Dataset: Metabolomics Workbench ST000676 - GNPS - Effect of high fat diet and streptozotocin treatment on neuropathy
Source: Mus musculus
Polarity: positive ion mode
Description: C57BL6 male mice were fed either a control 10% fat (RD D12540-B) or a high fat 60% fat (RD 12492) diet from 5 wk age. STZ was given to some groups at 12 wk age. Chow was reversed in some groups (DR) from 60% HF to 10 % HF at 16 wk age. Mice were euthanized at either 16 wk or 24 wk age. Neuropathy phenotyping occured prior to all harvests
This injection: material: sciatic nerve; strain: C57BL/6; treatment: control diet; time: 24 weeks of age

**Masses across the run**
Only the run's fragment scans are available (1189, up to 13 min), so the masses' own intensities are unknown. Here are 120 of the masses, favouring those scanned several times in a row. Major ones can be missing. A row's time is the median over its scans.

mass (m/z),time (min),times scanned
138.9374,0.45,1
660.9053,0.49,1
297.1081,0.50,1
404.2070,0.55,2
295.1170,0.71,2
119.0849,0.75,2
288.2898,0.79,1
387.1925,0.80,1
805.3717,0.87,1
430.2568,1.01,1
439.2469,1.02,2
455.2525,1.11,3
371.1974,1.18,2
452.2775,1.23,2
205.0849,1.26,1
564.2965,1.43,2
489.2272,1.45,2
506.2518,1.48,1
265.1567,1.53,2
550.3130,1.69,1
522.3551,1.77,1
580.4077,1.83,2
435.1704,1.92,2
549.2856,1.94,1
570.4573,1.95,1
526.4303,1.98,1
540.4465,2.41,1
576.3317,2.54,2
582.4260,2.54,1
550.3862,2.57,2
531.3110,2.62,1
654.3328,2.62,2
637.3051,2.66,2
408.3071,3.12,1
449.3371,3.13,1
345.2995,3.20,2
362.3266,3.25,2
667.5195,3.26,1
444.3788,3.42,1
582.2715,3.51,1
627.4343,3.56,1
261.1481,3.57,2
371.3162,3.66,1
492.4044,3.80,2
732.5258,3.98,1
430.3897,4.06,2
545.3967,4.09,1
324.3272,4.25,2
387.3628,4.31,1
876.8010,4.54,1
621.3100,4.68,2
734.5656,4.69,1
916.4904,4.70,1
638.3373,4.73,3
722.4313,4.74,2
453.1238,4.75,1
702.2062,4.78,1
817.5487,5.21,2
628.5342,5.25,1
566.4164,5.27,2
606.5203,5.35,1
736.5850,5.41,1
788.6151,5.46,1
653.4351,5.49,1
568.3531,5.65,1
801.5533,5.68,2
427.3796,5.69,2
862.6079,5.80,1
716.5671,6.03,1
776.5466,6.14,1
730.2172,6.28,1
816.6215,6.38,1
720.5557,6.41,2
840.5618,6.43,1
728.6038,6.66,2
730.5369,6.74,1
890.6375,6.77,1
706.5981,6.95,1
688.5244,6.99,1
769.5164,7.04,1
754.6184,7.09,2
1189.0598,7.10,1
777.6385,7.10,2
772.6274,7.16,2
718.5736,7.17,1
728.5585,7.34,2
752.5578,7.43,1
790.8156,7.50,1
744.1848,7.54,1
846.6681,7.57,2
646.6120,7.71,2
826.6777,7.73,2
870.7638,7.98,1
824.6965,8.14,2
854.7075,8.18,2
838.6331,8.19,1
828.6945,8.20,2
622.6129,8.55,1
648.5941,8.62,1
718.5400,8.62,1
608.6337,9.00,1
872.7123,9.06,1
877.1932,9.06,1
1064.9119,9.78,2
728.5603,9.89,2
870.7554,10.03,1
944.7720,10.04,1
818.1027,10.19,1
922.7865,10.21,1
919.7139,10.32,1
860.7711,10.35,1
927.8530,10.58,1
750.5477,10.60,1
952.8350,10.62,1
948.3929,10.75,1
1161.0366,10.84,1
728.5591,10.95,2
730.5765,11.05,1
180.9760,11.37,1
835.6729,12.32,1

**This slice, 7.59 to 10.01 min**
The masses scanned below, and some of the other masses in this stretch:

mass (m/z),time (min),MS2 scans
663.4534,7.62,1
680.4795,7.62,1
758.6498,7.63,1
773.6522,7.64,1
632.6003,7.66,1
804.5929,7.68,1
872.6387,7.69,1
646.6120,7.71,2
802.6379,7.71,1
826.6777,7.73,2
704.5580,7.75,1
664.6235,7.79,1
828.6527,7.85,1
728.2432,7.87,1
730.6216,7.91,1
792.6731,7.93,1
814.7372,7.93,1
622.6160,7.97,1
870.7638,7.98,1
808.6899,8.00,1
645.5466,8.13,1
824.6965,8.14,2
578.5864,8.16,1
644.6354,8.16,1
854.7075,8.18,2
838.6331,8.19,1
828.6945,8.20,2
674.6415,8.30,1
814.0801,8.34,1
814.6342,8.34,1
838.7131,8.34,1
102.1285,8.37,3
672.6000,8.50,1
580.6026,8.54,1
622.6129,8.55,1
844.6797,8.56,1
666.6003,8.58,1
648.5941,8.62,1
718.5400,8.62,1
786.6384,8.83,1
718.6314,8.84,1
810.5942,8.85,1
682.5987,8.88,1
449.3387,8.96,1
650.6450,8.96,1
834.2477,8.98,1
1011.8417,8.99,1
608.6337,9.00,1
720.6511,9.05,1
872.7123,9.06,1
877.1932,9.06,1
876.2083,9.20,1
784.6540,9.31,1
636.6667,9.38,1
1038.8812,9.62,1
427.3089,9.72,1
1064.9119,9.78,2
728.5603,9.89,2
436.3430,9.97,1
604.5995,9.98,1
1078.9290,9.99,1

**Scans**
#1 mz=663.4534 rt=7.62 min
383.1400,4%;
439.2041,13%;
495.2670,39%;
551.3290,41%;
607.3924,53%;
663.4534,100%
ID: C42H63O4P, seen as [M+H]+. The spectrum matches Tris(2,4-di-tert-butylphenyl)phosphate, CC(C)(C)c1cc(C(C)(C)C)ccc1OP(=O)(Oc1ccc(C(C)(C)C)cc1C(C)(C)C)Oc1ccc(C(C)(C)C)cc1C(C)(C)C (MSI level 2).
Peaks: 383.1400 = C22H24O4P+; 439.2041 = C26H32O4P+; 495.2670 = C30H40O4P+; 551.3290 = C34H48O4P+; 607.3924 = C38H56O4P+; 663.4534 = precursor

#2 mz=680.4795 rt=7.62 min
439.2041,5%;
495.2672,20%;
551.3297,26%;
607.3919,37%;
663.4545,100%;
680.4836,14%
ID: Comes out with scan 1, and the two masses fit one molecule, C42H63O4P, as [M+H]+ there and [M+NH4]+ here. Tentatively Tris(2,4-di-tert-butylphenyl)phosphate, CC(C)(C)c1ccc(OP(=O)(Oc2ccc(C(C)(C)C)cc2C(C)(C)C)Oc2ccc(C(C)(C)C)cc2C(C)(C)C)c(C(C)(C)C)c1 (C42H63O4P, [M+NH4]+). (p = 0.61). Likely class: Organic phosphoric acids and derivatives.
Chance of each structure for C42H63O4P [M+NH4]+: Tris(2,4-di-tert-butylphenyl)phosphate, CC(C)(C)c1ccc(OP(=O)(Oc2ccc(C(C)(C)C)cc2C(C)(C)C)Oc2ccc(C(C)(C)C)cc2C(C)(C)C)c(C(C)(C)C)c1 0.61; tris(3,5-ditert-butylphenyl) phosphate, CC(C)(C)c1cc(OP(=O)(Oc2cc(C(C)(C)C)cc(C(C)(C)C)c2)Oc2cc(C(C)(C)C)cc(C(C)(C)C)c2)cc(C(C)(C)C)c1 0.04; not listed 0.35
Peaks: 439.2041 = C26H32O4P+; 495.2672 = C30H40O4P+; 551.3297 = C34H48O4P+; 607.3919 = C38H56O4P+; 663.4545 = C42H64O4P+; 680.4836 = precursor

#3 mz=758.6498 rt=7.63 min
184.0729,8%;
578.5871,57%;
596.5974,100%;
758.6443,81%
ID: Probably HexCer 38:0;O2, C44H87NO8, as [M+H]+. (p = 0.85).
Peaks: 578.5871 = C38H76NO2+; 596.5974 = C38H78NO3+; 758.6443 = precursor

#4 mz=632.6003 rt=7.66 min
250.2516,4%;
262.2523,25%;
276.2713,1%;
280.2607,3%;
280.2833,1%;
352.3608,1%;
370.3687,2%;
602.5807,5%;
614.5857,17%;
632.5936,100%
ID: Losses from the precursor: H2O to 614.5857. Ranked ion formulas (unconfirmed): C41H78NO3+ 0.62. Assuming C41H78NO3+: fragments: 614.5857 C41H76NO2+, 370.3687 C23H48NO2+, 262.2523 C18H32N+, 250.2516 C17H32N+.

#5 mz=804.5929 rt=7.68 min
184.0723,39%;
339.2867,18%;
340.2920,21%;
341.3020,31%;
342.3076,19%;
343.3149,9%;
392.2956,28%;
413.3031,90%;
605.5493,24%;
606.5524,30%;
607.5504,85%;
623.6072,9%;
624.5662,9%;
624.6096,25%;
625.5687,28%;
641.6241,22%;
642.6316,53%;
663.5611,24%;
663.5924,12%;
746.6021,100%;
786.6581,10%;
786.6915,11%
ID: Best ion formula, uncertain: C47H83NO7P+. (p = 0.80). Likely class: Glycerophospholipids.
Peaks: 184.0723 = C5H15NO4P+; 339.2867 = C21H39O3+; 341.3020 = C21H41O3+; 392.2956 = C27H38NO+; 605.5493 = C39H73O4+; 623.6072 = C44H79O+; 624.6096 = C43H78NO+; 641.6241 = C44H81O2+; 642.6316 = C44H82O2+•

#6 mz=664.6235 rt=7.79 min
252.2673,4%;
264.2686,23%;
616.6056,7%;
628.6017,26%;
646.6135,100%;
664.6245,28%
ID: A weak lead: Cer 42:2;O3, C42H81NO4, [M+H]+. (p = 0.63).
Peaks: 252.2673 = C17H34N+; 264.2686 = C18H34N+; 628.6017 = C42H78NO2+; 646.6135 = C42H80NO3+; 664.6245 = precursor

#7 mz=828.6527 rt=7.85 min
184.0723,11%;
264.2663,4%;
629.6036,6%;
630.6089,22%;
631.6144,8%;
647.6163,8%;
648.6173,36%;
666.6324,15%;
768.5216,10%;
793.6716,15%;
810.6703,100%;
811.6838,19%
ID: Best ion formula, uncertain: C47H91NO8P+. A better scan would help confirm this.

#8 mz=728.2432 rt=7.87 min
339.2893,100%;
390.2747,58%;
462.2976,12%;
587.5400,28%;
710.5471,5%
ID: Ranked ion formulas (unconfirmed): C32H42NO18+ 0.15.

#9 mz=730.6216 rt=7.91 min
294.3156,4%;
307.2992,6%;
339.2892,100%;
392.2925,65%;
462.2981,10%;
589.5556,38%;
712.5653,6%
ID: Ranked ion formulas (unconfirmed): C42H84NO8+ 0.79. The first would be C42H83NO8 as [M+H]+. Assuming C42H84NO8+: fragments: 589.5556 C39H73O3+, 392.2925 C27H38NO+, 339.2892 C21H39O3+, 307.2992 C21H39O+, 294.3156 C20H40N+.

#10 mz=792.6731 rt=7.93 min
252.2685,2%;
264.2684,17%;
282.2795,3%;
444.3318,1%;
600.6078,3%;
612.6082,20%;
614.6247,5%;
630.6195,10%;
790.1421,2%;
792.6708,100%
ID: A weak lead: HexCer 42:2;O2, C48H91NO8, [M+H-H2O]+. (p = 0.60).
Peaks: 252.2685 = C17H34N+; 264.2684 = C18H34N+; 282.2795 = C18H36NO+; 444.3318 = C24H46NO6+; 600.6078 = C41H78NO+; 612.6082 = C42H78NO+; 614.6247 = C42H80NO+; 630.6195 = C42H80NO2+; 792.6708 = precursor

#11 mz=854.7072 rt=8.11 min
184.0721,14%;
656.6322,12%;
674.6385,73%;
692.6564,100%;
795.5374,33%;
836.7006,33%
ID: Likely formula C50H95NO9 ([M+H]+, ion C50H96NO9+). (p = 0.89). Likely class: Sphingolipids. A better scan would help confirm this.
Peaks: 656.6322 = C44H82NO2+; 674.6385 = C44H84NO3+; 692.6564 = C44H86NO4+; 836.7006 = C50H94NO8+

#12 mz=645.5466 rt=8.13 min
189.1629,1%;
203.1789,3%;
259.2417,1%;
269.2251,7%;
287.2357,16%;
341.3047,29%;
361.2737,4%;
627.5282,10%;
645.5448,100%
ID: Best ion formula, uncertain: C41H73O5+.
Peaks: 189.1629 = C14H21+; 203.1789 = C15H23+; 259.2417 = C19H31+; 269.2251 = C20H29+; 287.2357 = C20H31O+; 341.3047 = C21H41O3+; 361.2737 = C23H37O3+; 645.5448 = precursor

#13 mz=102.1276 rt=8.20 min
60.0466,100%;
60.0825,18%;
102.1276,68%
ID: Best ion formula, uncertain: C6H16N+. Much of the strong signal is not assigned to this ion.

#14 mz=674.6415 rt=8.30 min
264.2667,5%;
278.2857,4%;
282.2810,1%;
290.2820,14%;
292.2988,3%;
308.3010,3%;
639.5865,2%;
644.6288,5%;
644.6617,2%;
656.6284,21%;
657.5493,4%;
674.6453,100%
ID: Best ion formula, uncertain: C42H85NNaO3+. This ion alone may not settle the call. (p = 0.53).
Peaks: 292.2988 = C20H38N+; 644.6288 = C41H83NNaO2+; 656.6284 = C42H83NNaO2+; 674.6453 = precursor

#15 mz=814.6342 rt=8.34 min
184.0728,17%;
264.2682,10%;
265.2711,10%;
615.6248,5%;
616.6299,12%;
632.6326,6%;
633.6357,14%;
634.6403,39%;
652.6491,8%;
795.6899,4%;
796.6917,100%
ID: Best ion formula, uncertain: C46H89NO8P+.

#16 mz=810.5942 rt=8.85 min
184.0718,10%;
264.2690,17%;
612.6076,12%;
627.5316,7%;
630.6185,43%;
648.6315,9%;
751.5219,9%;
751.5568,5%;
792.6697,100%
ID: Best ion formula, uncertain: C44H86NNaO8P+.

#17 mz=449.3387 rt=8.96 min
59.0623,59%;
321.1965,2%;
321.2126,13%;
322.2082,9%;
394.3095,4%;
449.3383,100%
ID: Best ion formula, uncertain: C31H45O2+. Possibly formed in the source.

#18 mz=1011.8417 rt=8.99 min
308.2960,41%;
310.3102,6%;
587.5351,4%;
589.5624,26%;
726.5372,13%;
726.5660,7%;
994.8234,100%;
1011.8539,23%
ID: Likely formula C59H112NO8P ([M+NH4]+, ion C59H116N2O8P+). (p = 0.72).
Chance of each structure for C59H112NO8P [M+NH4]+: CCCCCC=CCC=CCCCCCCCC(=O)OC(COCCCCCCCCCCCCCCCCCC)COP(=O)(O)OCCNC(=O)CCCCCCCC=CCCCCCCCC 0.27; not listed 0.73
Peaks: 308.2960 = C20H38NO+; 310.3102 = C20H40NO+; 589.5624 = C38H73N2O2+; 726.5372 = C41H77NO7P+; 994.8234 = C59H113NO8P+; 1011.8539 = precursor

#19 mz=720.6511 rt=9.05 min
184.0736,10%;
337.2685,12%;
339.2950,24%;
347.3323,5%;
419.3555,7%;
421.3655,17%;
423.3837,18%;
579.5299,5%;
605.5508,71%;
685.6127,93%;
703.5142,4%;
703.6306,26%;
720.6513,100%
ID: Best ion formula, uncertain: C45H86NO5+.
Peaks: 347.3323 = C24H43O+; 421.3655 = C27H49O3+; 423.3837 = C27H51O3+; 579.5299 = C37H71O4+; 605.5508 = C39H73O4+; 685.6127 = C45H81O4+; 720.6513 = precursor

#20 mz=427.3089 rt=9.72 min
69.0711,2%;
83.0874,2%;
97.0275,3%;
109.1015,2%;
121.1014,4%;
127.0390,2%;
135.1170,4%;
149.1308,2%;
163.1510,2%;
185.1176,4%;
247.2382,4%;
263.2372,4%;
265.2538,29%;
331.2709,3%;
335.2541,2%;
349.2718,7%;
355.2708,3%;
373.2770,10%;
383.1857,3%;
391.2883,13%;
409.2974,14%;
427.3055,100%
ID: Best ion formula, uncertain: C24H43O6+. A better scan would help confirm this.

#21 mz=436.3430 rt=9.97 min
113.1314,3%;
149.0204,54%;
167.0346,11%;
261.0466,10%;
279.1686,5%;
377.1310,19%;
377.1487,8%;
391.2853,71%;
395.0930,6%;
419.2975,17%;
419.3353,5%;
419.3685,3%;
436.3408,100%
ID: Ion formula C26H46NO4+; adduct and structure open. A better scan would help confirm this.

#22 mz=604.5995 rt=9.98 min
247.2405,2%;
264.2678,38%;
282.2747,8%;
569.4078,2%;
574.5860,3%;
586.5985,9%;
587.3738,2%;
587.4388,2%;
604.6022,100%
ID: Ranked ion formulas (unconfirmed): C40H78NO2+ 0.12.

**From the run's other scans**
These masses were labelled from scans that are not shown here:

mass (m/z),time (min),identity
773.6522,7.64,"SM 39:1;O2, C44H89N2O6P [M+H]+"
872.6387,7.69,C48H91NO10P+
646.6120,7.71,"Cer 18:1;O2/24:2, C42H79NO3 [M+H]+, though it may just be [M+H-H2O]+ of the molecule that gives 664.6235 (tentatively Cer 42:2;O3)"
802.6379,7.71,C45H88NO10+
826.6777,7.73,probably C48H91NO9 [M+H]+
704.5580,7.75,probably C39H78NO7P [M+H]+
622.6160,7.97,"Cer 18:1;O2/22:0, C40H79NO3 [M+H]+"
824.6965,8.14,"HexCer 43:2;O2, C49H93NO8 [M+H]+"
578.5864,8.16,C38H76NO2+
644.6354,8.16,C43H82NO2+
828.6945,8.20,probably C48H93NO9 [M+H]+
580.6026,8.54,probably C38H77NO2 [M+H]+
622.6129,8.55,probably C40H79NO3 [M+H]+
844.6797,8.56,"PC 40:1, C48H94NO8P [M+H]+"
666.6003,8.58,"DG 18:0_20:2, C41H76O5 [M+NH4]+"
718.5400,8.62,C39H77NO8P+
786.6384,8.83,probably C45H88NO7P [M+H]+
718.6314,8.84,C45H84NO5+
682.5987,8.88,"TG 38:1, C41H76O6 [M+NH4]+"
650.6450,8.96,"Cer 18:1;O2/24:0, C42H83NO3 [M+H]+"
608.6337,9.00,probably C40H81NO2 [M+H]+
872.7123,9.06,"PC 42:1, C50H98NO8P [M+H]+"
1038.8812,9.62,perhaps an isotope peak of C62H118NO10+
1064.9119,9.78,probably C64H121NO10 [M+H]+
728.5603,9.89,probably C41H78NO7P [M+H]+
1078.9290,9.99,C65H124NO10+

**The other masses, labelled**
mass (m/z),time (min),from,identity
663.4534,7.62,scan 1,"putatively Tris(2,4-di-tert-butylphenyl)phosphate, C42H63O4P [M+H]+, usually a lab contaminant"
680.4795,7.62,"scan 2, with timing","probably [M+NH4]+ of the molecule that gives 663.4534 (putatively Tris(2,4-di-tert-butylphenyl)phosphate), usually a lab contaminant"
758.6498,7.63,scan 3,"likely HexCer 38:0;O2, C44H87NO8 [M+H]+"
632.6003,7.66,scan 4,unknown
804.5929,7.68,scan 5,tentatively C47H83NO7P+
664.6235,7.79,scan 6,"tentatively Cer 42:2;O3, C42H81NO4 [M+H]+"
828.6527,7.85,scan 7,tentatively C47H91NO8P+
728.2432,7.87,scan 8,unknown
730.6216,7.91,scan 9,unknown
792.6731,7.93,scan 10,"tentatively HexCer 42:2;O2, C48H91NO8 [M+H-H2O]+"
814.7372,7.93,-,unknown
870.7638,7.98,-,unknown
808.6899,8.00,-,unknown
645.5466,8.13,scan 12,tentatively C41H73O5+
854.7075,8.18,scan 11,probably C50H95NO9 [M+H]+
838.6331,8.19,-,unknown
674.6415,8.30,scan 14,tentatively C42H85NNaO3+
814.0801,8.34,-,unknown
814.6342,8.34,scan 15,tentatively C46H89NO8P+
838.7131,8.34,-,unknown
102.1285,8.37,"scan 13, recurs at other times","tentatively C6H16N+ (the spectrum may be mixed) (perhaps background, or a peak's tail)"
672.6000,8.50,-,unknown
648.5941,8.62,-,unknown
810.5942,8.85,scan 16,tentatively C44H86NNaO8P+
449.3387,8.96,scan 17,tentatively C31H45O2+
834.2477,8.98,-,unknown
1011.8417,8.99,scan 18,probably C59H112NO8P [M+NH4]+
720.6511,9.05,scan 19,tentatively C45H86NO5+
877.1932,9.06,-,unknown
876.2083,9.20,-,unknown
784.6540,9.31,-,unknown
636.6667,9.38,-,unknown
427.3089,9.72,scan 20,tentatively C24H43O6+
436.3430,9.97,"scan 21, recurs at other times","probably C26H46NO4+ (perhaps background, or a peak's tail)"
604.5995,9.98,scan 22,unknown

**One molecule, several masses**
- At 7.62 min, 2 masses probably come from one molecule, putatively Tris(2,4-di-tert-butylphenyl)phosphate (C42H63O4P), usually a lab contaminant: 663.4534 [M+H]+ and 680.4795 [M+NH4]+.